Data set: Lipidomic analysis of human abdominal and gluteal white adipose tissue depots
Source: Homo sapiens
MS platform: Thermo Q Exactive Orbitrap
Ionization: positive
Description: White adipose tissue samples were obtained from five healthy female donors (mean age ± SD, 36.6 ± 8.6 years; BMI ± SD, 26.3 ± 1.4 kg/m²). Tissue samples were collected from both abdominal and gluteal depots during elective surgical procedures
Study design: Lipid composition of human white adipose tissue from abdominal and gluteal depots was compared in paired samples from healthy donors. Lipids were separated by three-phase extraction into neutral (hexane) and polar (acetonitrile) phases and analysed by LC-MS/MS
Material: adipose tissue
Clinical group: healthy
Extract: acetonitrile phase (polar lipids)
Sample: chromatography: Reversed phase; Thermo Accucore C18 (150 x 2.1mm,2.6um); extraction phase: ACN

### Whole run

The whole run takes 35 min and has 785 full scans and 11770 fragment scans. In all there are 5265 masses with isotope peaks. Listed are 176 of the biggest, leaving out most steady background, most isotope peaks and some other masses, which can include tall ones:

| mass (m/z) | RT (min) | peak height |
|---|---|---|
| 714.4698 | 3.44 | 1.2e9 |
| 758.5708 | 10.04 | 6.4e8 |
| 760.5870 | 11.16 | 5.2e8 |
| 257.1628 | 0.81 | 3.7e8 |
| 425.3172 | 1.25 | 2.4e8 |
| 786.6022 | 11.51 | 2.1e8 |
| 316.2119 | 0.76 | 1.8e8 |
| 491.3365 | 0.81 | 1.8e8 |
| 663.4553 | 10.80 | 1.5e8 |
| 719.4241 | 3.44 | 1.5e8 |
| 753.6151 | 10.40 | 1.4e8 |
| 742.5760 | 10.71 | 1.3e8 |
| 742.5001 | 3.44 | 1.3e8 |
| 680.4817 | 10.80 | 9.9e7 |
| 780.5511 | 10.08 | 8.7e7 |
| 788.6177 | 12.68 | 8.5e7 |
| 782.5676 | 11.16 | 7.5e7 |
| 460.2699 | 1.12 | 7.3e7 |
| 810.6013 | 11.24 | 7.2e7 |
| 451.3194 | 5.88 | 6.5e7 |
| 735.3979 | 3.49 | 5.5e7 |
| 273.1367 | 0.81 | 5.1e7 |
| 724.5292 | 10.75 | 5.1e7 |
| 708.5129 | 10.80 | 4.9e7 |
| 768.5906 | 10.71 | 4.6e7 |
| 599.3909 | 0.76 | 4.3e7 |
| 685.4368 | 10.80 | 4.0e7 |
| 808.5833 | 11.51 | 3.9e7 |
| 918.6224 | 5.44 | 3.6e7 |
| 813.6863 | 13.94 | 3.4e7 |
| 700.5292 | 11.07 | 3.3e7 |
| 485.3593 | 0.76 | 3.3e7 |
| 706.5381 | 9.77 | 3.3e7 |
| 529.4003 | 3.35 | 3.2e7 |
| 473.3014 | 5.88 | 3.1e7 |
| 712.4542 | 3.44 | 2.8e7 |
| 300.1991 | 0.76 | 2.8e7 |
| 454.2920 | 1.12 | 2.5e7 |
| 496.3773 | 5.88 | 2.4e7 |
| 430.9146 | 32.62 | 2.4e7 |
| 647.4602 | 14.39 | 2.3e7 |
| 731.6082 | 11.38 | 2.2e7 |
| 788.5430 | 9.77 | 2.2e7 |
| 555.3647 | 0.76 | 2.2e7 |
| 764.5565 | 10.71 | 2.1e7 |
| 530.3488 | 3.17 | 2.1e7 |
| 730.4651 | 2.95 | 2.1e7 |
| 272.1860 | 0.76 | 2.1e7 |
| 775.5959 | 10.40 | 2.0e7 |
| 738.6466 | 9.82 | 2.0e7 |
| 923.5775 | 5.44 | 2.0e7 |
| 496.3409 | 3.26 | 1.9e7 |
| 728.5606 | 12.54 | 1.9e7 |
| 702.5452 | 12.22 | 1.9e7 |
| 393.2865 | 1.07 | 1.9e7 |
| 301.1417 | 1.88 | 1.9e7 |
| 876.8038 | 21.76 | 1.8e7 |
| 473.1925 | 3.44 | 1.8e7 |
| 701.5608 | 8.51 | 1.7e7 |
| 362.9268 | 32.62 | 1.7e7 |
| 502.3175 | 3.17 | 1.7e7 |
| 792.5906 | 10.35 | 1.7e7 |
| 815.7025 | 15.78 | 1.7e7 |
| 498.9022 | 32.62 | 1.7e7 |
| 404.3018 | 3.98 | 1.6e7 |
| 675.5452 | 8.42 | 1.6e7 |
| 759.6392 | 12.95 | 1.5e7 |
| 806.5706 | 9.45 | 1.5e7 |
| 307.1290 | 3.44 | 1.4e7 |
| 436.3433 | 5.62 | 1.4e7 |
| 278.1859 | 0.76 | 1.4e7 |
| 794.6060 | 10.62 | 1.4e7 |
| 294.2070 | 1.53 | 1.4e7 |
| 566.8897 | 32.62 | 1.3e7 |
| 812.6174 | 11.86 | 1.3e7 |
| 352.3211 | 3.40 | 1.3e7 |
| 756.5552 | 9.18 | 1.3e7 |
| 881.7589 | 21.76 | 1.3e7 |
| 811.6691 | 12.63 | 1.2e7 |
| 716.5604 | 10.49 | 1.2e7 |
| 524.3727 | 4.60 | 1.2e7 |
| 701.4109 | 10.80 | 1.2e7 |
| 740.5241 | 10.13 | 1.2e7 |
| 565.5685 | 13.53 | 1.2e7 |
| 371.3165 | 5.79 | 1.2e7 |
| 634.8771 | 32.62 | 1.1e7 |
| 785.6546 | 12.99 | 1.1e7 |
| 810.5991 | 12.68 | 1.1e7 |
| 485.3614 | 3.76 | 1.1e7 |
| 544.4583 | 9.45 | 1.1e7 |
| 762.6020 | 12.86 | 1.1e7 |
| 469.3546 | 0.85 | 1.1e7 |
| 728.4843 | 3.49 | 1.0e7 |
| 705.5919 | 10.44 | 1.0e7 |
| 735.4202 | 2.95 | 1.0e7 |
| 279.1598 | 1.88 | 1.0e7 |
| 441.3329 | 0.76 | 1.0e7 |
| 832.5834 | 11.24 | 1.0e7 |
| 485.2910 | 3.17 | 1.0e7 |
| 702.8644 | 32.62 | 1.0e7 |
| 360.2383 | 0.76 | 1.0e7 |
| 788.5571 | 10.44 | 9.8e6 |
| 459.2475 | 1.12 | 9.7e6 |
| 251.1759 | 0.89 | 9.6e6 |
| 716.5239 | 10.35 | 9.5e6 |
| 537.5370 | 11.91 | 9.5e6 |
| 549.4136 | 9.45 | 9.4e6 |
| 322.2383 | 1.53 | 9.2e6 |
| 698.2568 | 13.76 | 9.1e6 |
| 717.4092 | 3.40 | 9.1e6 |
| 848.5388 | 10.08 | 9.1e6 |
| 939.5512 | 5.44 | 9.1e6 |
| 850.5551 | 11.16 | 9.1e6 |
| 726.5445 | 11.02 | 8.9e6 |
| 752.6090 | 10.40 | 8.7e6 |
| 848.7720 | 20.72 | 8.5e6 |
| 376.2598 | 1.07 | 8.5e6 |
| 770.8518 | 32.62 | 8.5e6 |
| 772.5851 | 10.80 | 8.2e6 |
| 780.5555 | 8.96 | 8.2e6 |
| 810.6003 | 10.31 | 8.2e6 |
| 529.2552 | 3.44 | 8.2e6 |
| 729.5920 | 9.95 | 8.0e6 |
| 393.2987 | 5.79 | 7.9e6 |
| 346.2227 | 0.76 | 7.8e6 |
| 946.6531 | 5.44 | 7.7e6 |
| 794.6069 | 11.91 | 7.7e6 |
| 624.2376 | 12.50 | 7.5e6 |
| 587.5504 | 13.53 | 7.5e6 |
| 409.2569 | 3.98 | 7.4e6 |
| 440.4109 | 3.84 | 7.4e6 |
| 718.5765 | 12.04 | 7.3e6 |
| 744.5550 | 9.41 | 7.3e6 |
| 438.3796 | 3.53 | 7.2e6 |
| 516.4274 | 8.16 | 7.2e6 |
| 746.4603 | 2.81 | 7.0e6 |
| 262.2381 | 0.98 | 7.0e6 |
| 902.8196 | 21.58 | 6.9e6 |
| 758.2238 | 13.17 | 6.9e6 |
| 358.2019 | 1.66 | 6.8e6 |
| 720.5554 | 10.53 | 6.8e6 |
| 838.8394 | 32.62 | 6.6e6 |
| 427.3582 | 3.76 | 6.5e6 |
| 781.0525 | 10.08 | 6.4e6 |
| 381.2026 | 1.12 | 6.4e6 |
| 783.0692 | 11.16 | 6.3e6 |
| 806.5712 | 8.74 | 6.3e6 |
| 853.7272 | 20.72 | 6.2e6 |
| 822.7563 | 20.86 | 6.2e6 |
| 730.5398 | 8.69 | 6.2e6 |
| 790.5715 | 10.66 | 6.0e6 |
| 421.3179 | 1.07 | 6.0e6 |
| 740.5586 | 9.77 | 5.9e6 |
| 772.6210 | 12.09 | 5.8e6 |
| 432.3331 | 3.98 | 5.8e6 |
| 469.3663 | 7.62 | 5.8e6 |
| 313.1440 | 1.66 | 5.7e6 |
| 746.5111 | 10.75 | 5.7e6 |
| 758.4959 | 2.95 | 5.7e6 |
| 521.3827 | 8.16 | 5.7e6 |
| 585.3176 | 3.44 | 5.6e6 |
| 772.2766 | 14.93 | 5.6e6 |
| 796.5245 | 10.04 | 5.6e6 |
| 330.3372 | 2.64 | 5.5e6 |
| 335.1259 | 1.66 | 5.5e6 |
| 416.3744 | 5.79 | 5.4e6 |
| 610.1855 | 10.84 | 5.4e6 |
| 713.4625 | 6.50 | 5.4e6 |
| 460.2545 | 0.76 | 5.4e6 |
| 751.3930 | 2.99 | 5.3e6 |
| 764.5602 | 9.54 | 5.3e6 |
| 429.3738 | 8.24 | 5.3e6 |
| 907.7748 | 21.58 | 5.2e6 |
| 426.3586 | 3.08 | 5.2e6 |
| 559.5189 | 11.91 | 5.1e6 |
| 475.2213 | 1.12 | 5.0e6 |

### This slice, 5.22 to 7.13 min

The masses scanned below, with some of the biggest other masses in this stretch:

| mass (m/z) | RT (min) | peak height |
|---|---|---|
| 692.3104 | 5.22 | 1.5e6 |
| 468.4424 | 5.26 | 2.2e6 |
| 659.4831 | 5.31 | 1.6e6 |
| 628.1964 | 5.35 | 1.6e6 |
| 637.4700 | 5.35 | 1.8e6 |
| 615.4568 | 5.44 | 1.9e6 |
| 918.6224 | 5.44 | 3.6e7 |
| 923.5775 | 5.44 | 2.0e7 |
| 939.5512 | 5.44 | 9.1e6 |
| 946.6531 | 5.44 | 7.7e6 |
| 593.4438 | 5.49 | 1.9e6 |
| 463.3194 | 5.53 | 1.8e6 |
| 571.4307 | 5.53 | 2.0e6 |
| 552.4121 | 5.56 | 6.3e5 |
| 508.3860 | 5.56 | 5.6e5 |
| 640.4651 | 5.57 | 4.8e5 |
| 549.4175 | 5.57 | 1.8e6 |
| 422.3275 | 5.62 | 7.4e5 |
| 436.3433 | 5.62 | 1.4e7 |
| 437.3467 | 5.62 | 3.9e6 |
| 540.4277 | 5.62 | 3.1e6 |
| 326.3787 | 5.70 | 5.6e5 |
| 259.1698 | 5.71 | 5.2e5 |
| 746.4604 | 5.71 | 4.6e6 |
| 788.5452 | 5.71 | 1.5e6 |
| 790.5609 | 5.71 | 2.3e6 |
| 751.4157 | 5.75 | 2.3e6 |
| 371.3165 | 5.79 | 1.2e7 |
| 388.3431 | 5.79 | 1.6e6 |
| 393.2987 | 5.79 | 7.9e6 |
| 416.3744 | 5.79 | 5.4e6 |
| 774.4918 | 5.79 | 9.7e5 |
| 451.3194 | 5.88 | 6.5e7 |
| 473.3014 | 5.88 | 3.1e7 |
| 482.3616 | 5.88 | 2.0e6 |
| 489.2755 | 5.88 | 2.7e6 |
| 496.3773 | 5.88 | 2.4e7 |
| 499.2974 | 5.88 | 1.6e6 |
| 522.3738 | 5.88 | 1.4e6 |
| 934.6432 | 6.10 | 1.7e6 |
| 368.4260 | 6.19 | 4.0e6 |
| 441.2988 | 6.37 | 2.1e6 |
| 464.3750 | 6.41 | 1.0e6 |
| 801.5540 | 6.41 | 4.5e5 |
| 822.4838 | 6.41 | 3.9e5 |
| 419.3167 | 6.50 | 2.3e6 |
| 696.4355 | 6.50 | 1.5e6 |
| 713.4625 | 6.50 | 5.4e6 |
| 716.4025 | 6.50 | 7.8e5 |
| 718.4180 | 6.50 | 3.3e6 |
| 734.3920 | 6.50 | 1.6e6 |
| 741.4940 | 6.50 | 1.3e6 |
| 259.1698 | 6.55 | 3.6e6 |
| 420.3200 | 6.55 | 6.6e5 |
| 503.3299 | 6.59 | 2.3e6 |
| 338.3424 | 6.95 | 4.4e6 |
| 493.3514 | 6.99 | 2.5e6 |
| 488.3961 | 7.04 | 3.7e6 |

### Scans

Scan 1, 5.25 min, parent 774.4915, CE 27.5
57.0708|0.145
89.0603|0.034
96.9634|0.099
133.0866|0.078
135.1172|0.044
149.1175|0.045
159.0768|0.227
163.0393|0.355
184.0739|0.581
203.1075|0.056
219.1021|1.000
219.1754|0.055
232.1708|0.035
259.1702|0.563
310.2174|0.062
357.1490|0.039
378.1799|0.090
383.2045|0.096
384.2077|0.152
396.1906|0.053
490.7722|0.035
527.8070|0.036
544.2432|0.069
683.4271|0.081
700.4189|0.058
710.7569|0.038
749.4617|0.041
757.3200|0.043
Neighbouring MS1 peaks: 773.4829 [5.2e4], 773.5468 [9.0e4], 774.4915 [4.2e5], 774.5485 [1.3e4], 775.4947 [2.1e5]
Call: By mass alone: 159.0768 C6H11N2O3+, 133.0866 C6H13O3+.

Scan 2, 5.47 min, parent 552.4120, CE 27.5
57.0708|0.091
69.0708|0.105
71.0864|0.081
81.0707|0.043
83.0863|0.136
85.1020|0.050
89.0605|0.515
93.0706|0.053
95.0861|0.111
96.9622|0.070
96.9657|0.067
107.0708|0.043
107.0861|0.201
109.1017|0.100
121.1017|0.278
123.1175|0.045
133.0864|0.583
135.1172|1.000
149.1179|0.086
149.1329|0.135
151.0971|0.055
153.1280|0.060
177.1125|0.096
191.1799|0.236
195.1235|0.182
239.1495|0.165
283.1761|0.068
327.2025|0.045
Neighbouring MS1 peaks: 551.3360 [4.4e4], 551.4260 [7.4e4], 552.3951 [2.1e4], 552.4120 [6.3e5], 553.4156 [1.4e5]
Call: Ion formula probably C28H58NO9+. (p = 0.64).
Annotated peaks:
- 57.0708: C4H9+
- 69.0708: C5H9+
- 71.0864: C5H11+
- 81.0707: C6H9+
- 83.0863: C6H11+
- 85.1020: C6H13+
- 89.0605: C4H9O2+
- 93.0706: C7H9+
- 95.0861: C7H11+
- 107.0708: C4H11O3+
- 107.0861: C8H11+
- 109.1017: C8H13+
- 121.1017: C9H13+
- 123.1175: C9H15+
- 133.0864: C6H13O3+
- 135.1172: C10H15+
- 149.1179: C7H17O3+
- 149.1329: C11H17+
- 151.0971: C6H15O4+
- 153.1280: C10H17O+
- 177.1125: C8H17O4+
- 191.1799: C14H23+
- 195.1235: C8H19O5+
- 239.1495: C10H23O6+
- 283.1761: C12H27O7+
- 327.2025: C14H31O8+

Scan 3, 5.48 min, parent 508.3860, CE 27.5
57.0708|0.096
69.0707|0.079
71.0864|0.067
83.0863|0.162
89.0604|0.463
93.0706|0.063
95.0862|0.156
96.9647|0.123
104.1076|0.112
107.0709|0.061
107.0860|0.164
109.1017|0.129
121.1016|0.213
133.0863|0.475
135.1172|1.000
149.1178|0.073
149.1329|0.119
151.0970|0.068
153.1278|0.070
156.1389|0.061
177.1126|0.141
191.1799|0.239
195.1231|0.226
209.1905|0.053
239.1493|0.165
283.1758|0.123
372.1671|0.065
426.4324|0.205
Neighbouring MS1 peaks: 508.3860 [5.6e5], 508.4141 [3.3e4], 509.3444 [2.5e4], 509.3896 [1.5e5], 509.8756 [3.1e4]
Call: Ion C26H54NO8+, likely [M+NH4]+ of C26H50O8; structure open. (p = 0.77).
Annotated peaks:
- 57.0708: C4H9+
- 69.0707: C5H9+
- 71.0864: C5H11+
- 83.0863: C6H11+
- 89.0604: C4H9O2+
- 93.0706: C7H9+
- 95.0862: C7H11+
- 107.0709: C4H11O3+
- 107.0860: C8H11+
- 109.1017: C8H13+
- 121.1016: C9H13+
- 133.0863: C6H13O3+
- 135.1172: C10H15+
- 149.1178: C7H17O3+
- 149.1329: C11H17+
- 151.0970: C6H15O4+
- 153.1278: C10H17O+
- 156.1389: C9H18NO+
- 177.1126: C8H17O4+
- 191.1799: C14H23+
- 195.1231: C8H19O5+
- 209.1905: C14H25O+
- 239.1493: C10H23O6+
- 283.1758: C12H27O7+

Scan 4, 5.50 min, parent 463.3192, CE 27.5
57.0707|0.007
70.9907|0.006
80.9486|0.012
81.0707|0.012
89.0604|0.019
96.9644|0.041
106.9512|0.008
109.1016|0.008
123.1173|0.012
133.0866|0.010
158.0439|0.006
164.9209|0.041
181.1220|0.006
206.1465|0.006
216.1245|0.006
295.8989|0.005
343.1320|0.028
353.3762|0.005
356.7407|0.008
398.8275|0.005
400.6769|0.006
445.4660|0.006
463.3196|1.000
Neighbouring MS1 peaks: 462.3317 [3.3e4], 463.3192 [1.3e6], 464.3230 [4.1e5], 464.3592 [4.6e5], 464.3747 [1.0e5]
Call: By mass alone: 133.0866 C6H13O3+, 123.1173 C9H15+, 109.1016 C8H13+, 89.0604 C4H9O2+, 81.0707 C6H9+. Often a marker: 133.0866 (polyethylene glycol unit), 89.0604 (polyethylene glycol unit); isomers are possible.

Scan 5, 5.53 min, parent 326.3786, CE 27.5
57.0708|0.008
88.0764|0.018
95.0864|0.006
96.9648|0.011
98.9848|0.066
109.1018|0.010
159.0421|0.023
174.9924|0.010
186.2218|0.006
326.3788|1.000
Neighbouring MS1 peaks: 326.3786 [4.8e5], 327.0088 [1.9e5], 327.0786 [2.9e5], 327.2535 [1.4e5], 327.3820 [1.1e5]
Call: Ion formula probably C22H48N+.

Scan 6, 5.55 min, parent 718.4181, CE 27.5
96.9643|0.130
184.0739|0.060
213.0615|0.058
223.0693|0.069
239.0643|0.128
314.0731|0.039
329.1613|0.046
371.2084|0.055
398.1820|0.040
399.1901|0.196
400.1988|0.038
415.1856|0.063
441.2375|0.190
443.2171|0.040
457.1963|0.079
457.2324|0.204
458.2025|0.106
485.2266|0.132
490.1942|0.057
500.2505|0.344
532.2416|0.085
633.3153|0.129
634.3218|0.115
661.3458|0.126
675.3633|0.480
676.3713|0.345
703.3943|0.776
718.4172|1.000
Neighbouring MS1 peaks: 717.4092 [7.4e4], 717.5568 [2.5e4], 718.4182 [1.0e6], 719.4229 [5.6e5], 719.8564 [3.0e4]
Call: Candidate ion formulas, none certain: C39H60NO11+ 0.55. If C39H60NO11+: fragments: 676.3713 C36H54NO11+, 500.2505 C24H38NO10+, 458.2025 C21H32NO10+, 400.1988 C19H30NO8+, 398.1820 C19H28NO8+, 371.2084 C19H31O7+, 329.1613 C16H25O7+, 314.0731 C9H16NO11+, 213.0615 C6H13O8+. Losses from the precursor: C3H6 to 676.3713.

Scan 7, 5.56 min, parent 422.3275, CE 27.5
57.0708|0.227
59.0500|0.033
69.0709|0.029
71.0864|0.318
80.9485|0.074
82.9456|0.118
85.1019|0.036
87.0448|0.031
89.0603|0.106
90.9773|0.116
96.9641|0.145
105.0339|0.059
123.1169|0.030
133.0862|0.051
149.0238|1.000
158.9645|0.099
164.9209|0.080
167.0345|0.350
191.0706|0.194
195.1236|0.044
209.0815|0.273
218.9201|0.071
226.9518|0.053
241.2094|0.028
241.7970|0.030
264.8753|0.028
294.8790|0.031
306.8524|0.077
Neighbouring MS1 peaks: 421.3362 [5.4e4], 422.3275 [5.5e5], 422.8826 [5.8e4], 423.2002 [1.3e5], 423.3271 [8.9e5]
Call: By mass alone: 133.0862 C6H13O3+, 89.0603 C4H9O2+.

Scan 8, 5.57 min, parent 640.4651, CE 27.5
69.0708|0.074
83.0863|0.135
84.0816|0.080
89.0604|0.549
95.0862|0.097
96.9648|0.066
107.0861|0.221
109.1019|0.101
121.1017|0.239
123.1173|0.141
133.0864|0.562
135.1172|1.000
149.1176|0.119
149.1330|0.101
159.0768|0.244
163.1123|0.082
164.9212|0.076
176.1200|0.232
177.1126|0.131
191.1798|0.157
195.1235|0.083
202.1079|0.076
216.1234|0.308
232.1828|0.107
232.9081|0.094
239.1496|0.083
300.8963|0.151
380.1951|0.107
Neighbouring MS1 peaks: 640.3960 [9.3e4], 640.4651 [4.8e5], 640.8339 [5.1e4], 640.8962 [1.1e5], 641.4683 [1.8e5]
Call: Ion formula probably C32H66NO11+. The call may need more than this one scan. (p = 0.79).
Annotated peaks:
- 69.0708: C5H9+
- 83.0863: C6H11+
- 89.0604: C4H9O2+
- 95.0862: C7H11+
- 107.0861: C8H11+
- 109.1019: C8H13+
- 121.1017: C9H13+
- 123.1173: C9H15+
- 133.0864: C6H13O3+
- 135.1172: C10H15+
- 149.1176: C7H17O3+
- 149.1330: C11H17+
- 163.1123: C11H15O+
- 176.1200: C12H16O+•
- 177.1126: C8H17O4+
- 191.1798: C14H23+
- 195.1235: C8H19O5+
- 202.1079: C9H16NO4+
- 216.1234: C10H18NO4+
- 232.1828: C16H24O+•
- 239.1496: C10H23O6+

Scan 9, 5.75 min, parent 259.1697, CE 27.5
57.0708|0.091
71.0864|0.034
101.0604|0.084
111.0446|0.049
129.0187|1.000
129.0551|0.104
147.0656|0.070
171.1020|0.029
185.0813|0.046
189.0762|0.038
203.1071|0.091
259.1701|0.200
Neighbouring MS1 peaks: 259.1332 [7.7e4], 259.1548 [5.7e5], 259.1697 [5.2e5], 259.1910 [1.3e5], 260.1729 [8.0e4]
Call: By mass alone: 101.0604 C5H9O2+. The spectrum may be mixed.

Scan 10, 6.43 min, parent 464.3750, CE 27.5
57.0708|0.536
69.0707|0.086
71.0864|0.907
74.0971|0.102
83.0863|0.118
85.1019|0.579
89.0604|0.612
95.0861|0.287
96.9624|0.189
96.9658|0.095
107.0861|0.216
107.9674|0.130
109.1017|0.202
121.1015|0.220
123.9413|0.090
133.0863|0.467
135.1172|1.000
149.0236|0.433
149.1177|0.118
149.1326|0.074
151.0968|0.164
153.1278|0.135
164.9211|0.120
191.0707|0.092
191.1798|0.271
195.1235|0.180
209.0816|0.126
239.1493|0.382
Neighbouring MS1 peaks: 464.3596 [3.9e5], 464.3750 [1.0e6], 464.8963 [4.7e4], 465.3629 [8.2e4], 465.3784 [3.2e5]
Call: By mass alone: 153.1278 C10H17O+, 151.0968 C6H15O4+, 149.1326 C11H17+, 149.1177 C7H17O3+, 135.1172 C10H15+, 133.0863 C6H13O3+, 121.1015 C9H13+, 109.1017 C8H13+, 107.0861 C8H11+, 95.0861 C7H11+, 89.0604 C4H9O2+, 85.1019 C6H13+, 83.0863 C6H11+, 74.0971 C4H12N+. Often a marker: 133.0863 (polyethylene glycol unit), 89.0604 (polyethylene glycol unit); isomers are possible.

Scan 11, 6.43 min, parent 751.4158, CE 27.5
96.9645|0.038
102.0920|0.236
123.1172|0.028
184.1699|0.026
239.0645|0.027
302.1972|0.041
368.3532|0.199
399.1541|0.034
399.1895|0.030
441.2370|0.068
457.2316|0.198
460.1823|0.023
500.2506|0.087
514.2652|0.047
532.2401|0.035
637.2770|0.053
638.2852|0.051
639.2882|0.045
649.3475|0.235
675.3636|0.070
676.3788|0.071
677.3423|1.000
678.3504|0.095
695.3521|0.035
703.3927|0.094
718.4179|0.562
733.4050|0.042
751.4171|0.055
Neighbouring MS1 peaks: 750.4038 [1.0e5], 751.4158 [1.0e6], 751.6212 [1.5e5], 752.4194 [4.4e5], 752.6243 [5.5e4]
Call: Candidate ion formulas, none certain: C35H64N2O13P+ 0.29. By mass alone: 102.0920 C5H12NO+.

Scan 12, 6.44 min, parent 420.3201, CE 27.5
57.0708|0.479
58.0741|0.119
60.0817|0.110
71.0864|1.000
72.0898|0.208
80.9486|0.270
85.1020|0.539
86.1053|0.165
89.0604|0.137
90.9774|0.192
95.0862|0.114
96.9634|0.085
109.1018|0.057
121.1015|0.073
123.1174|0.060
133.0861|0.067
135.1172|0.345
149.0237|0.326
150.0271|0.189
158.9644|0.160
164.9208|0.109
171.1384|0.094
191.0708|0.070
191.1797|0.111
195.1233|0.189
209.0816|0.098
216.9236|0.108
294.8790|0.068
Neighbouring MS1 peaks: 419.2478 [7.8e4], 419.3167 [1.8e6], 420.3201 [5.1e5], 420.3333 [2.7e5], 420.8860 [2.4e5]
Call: [M+H]+ of C26H42O4; a weak lead is Diisononyl phthalate, CC(C)CCCCCCOC(=O)c1ccccc1C(=O)OCCCCCCC(C)C or something close to it. (p = 0.52) Likely class: Benzene and substituted derivatives. What was isolated is the M+1 isotope of that ion.

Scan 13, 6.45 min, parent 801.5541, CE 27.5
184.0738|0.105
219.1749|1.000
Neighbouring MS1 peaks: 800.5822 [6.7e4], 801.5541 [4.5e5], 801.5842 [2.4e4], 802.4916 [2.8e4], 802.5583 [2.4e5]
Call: Likely Irganox 3114, CC(C)(C)c1cc(Cn2c(=O)n(Cc3cc(C(C)(C)C)c(O)c(C(C)(C)C)c3)c(=O)n(Cc3cc(C(C)(C)C)c(O)c(C(C)(C)C)c3)c2=O)cc(C(C)(C)C)c1O (C48H69N3O6, [M+NH4]+). A better scan would help confirm this. (p = 0.72).
Ranked candidates for C48H69N3O6 [M+NH4]+:
- Irganox 3114, CC(C)(C)c1cc(Cn2c(=O)n(Cc3cc(C(C)(C)C)c(O)c(C(C)(C)C)c3)c(=O)n(Cc3cc(C(C)(C)C)c(O)c(C(C)(C)C)c3)c2=O)cc(C(C)(C)C)c1O (0.72)
- not listed (0.28)
Annotated peaks:
- 219.1749: C15H23O+ (piece *Cc1cc(C(C)(C)C)c(O)c(C(C)(C)C)c1)

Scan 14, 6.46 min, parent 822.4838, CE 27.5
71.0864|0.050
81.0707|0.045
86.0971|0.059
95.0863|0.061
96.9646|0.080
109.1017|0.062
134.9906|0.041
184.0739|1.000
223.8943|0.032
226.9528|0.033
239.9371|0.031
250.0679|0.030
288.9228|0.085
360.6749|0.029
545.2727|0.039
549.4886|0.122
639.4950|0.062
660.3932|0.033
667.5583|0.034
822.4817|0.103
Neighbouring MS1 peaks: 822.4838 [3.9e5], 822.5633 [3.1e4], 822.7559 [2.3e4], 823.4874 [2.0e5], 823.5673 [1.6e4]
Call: Elutes with scan 13, and the two masses fit one molecule, C48H69N3O6, as [M+NH4]+ there and [M+K]+ here. Going by this scan only: By mass alone: 109.1017 C8H13+, 95.0863 C7H11+, 86.0971 C5H12N+.

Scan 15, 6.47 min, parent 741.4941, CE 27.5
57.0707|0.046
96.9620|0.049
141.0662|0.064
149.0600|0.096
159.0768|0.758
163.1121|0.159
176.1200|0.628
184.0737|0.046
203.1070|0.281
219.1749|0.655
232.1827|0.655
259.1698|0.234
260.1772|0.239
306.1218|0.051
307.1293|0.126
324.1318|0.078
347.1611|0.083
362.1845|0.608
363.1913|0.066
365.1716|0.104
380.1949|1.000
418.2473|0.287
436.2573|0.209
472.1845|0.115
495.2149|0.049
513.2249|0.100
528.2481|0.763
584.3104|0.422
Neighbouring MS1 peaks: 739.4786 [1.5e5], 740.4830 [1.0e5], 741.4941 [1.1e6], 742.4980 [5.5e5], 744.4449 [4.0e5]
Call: By mass alone: 163.1121 C11H15O+, 159.0768 C6H11N2O3+, 141.0662 C6H9N2O2+.

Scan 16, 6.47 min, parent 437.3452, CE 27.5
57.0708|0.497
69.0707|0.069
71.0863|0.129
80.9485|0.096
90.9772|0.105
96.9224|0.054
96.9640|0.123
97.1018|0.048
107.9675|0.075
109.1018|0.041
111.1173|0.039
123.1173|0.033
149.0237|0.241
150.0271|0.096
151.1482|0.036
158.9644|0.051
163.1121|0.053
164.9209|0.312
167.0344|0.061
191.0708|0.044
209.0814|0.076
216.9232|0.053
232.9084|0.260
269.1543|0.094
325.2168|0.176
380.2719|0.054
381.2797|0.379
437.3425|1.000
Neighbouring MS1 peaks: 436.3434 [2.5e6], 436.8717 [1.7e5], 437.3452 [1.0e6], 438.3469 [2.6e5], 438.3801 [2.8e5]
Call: The ion is C26H46NO4+. What was isolated is the M+1 isotope of that ion.

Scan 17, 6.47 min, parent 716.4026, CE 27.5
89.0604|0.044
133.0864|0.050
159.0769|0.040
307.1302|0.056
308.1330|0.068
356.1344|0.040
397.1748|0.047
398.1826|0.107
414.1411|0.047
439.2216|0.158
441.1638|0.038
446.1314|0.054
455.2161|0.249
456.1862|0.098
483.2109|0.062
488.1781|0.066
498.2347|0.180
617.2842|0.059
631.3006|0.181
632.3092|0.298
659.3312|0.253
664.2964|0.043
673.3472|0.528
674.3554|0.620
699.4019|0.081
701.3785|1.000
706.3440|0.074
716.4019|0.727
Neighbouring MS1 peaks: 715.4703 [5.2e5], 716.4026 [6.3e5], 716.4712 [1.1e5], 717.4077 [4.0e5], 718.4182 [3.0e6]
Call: Losses from the precursor: C3H6 to 674.3554. By mass alone: 133.0864 C6H13O3+.

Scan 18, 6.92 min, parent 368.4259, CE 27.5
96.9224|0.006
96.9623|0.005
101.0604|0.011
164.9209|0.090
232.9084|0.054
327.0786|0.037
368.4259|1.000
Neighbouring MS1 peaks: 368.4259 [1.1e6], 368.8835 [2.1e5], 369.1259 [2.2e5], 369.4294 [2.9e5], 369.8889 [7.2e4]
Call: Ion formula probably C25H54N+.

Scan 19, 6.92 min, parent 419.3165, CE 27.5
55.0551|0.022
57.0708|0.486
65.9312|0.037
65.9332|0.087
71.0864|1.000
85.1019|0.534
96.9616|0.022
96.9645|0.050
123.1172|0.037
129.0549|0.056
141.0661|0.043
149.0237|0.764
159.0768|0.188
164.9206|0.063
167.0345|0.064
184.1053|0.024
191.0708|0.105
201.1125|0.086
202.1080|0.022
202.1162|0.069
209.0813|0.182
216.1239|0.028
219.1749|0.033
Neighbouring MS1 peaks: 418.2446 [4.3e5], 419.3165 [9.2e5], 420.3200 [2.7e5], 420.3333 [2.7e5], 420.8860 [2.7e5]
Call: By mass alone: 159.0768 C6H11N2O3+, 129.0549 C6H9O3+, 85.1019 C6H13+.

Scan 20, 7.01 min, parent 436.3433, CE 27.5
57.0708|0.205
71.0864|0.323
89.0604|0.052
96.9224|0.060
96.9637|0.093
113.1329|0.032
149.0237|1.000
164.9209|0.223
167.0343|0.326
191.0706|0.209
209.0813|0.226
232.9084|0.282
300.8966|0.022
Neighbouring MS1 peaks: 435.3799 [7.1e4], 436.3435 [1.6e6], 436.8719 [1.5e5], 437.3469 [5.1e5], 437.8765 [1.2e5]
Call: [M+NH4]+ of C26H42O4; a weak lead is Diisononyl phthalate, CC(C)CCCCCCOC(=O)c1ccccc1C(=O)OCCCCCCC(C)C or something close to it. (p = 0.68). Likely class: Benzene and substituted derivatives.
Ranked candidates for C26H42O4 [M+NH4]+:
- Diisononyl phthalate, CC(C)CCCCCCOC(=O)c1ccccc1C(=O)OCCCCCCC(C)C (0.27)
- 3-O-pentadecyl 1-O-propyl benzene-1,3-dicarboxylate, CCCCCCCCCCCCCCCOC(=O)c1cccc(C(=O)OCCC)c1 (0.03)
- Dinonyl phthalate, CCCCCCCCCOC(=O)c1ccccc1C(=O)OCCCCCCCCC (0.03)
- Octyl decyl phthalate, CCCCCCCCCCOC(=O)c1ccccc1C(=O)OCCCCCCCC (0.03)
- not listed (0.64)
Annotated peaks:
- 57.0708: C4H9+
- 71.0864: C5H11+
- 149.0237: C8H5O3+
- 167.0343: C8H7O4+
- 191.0706: C11H11O3+
- 209.0813: C11H13O4+

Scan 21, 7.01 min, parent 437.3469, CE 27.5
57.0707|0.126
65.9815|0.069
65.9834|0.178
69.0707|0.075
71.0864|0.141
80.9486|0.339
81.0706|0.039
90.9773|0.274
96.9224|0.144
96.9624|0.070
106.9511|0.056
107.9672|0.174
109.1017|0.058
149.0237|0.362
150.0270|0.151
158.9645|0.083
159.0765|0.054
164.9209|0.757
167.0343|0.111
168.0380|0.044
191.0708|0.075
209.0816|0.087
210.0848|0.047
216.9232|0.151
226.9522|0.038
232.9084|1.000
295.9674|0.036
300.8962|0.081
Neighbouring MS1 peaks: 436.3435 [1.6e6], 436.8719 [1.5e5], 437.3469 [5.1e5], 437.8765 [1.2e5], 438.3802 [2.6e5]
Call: The ion is C26H46NO4+. What was isolated is the M+1 isotope of that ion.

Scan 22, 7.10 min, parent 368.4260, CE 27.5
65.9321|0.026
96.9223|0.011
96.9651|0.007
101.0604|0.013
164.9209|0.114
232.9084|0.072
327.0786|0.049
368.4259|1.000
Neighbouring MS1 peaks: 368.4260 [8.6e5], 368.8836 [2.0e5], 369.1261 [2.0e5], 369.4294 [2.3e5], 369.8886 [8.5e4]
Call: Ion formula probably C25H54N+.

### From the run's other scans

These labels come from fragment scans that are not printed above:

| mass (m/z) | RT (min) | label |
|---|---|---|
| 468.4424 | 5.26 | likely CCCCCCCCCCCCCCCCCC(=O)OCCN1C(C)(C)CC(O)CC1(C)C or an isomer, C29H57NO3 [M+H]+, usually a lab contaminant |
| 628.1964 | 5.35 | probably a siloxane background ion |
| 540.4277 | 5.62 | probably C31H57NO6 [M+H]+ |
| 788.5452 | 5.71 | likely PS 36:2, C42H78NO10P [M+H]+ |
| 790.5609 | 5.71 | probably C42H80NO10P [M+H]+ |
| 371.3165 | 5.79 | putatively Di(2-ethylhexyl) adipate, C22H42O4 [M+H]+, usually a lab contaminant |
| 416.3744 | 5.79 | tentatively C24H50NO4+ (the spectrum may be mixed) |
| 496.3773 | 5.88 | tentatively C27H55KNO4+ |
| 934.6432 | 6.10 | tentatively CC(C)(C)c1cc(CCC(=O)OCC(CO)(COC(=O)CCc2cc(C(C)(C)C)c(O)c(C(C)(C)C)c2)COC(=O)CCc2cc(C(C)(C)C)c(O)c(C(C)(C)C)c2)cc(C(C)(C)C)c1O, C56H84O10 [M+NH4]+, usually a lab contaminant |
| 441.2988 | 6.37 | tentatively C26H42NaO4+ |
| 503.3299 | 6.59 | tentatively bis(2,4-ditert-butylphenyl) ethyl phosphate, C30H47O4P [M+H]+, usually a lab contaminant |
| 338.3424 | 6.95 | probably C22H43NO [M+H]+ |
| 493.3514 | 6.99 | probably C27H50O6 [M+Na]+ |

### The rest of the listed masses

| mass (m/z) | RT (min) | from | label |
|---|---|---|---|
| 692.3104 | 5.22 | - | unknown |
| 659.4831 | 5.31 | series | probably a PEG-type polymer or detergent, in a series 44.026 Da apart in neutral mass |
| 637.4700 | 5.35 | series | probably a PEG-type polymer or detergent, in a series 44.026 Da apart in neutral mass |
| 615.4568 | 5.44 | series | probably a PEG-type polymer or detergent, in a series 44.026 Da apart in neutral mass |
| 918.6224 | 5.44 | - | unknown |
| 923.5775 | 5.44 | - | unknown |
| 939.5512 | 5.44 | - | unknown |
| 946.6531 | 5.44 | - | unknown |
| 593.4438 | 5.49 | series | probably a PEG-type polymer or detergent, in a series 44.026 Da apart in neutral mass |
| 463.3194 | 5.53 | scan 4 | unknown |
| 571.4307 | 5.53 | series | probably a PEG-type polymer or detergent, in a series 44.026 Da apart in neutral mass |
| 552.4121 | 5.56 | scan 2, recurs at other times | tentatively C28H58NO9+ (perhaps background, or a peak's tail) |
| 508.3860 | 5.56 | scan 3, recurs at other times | probably C26H50O8 [M+NH4]+ (perhaps background, or a peak's tail) |
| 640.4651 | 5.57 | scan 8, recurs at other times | tentatively C32H66NO11+ (perhaps background, or a peak's tail) |
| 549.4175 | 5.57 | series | probably a PEG-type polymer or detergent, in a series 44.026 Da apart in neutral mass |
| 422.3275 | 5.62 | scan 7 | unknown |
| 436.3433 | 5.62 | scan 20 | tentatively Diisononyl phthalate or an isomer, C26H42O4 [M+NH4]+, usually a lab contaminant |
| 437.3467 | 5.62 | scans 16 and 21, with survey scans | probably an isotope peak of 436.3433 |
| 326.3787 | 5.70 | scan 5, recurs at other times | tentatively C22H48N+ (perhaps background, or a peak's tail) |
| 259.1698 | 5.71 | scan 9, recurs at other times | unknown (perhaps background, or a peak's tail) |
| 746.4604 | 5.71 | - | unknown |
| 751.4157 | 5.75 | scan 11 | unknown |
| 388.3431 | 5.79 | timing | probably [M+NH4]+ of the molecule that gives 371.3165 (putatively Di(2-ethylhexyl) adipate), usually a lab contaminant |
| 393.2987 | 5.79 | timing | probably [M+Na]+ of the molecule that gives 371.3165 (putatively Di(2-ethylhexyl) adipate), usually a lab contaminant |
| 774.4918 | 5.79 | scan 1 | unknown |
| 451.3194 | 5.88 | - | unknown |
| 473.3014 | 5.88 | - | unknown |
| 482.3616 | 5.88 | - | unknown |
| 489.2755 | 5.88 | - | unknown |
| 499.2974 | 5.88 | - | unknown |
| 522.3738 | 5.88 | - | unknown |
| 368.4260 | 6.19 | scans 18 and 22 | tentatively C25H54N+ |
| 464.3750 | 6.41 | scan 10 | unknown |
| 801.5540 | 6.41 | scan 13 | likely Irganox 3114, C48H69N3O6 [M+NH4]+, usually a lab contaminant |
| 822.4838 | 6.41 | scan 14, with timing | probably [M+K]+ of the molecule that gives 801.5540 (likely Irganox 3114), usually a lab contaminant |
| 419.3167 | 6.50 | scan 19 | unknown |
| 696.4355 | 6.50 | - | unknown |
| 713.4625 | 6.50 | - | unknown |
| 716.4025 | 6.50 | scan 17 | unknown |
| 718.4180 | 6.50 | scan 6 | unknown |
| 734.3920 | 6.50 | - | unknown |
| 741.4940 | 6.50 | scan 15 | unknown |
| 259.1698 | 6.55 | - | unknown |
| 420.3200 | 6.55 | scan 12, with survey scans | probably an isotope peak of 419.3167 |
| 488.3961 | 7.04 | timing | probably [M+NH4]+ of the molecule that gives 493.3514 (C27H50O6) |

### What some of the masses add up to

- At 5.79 min, 3 masses probably come from one molecule, putatively Di(2-ethylhexyl) adipate (C22H42O4), usually a lab contaminant: 371.3165 [M+H]+, 393.2987 [M+Na]+ and 388.3431 [M+NH4]+.
- At 6.41 min, 2 masses probably come from one molecule, likely Irganox 3114 (C48H69N3O6), usually a lab contaminant: 801.5540 [M+NH4]+ and 822.4838 [M+K]+.
- At 6.99 min, 2 masses probably come from one molecule, C27H50O6: 493.3514 [M+Na]+ and 488.3961 [M+NH4]+.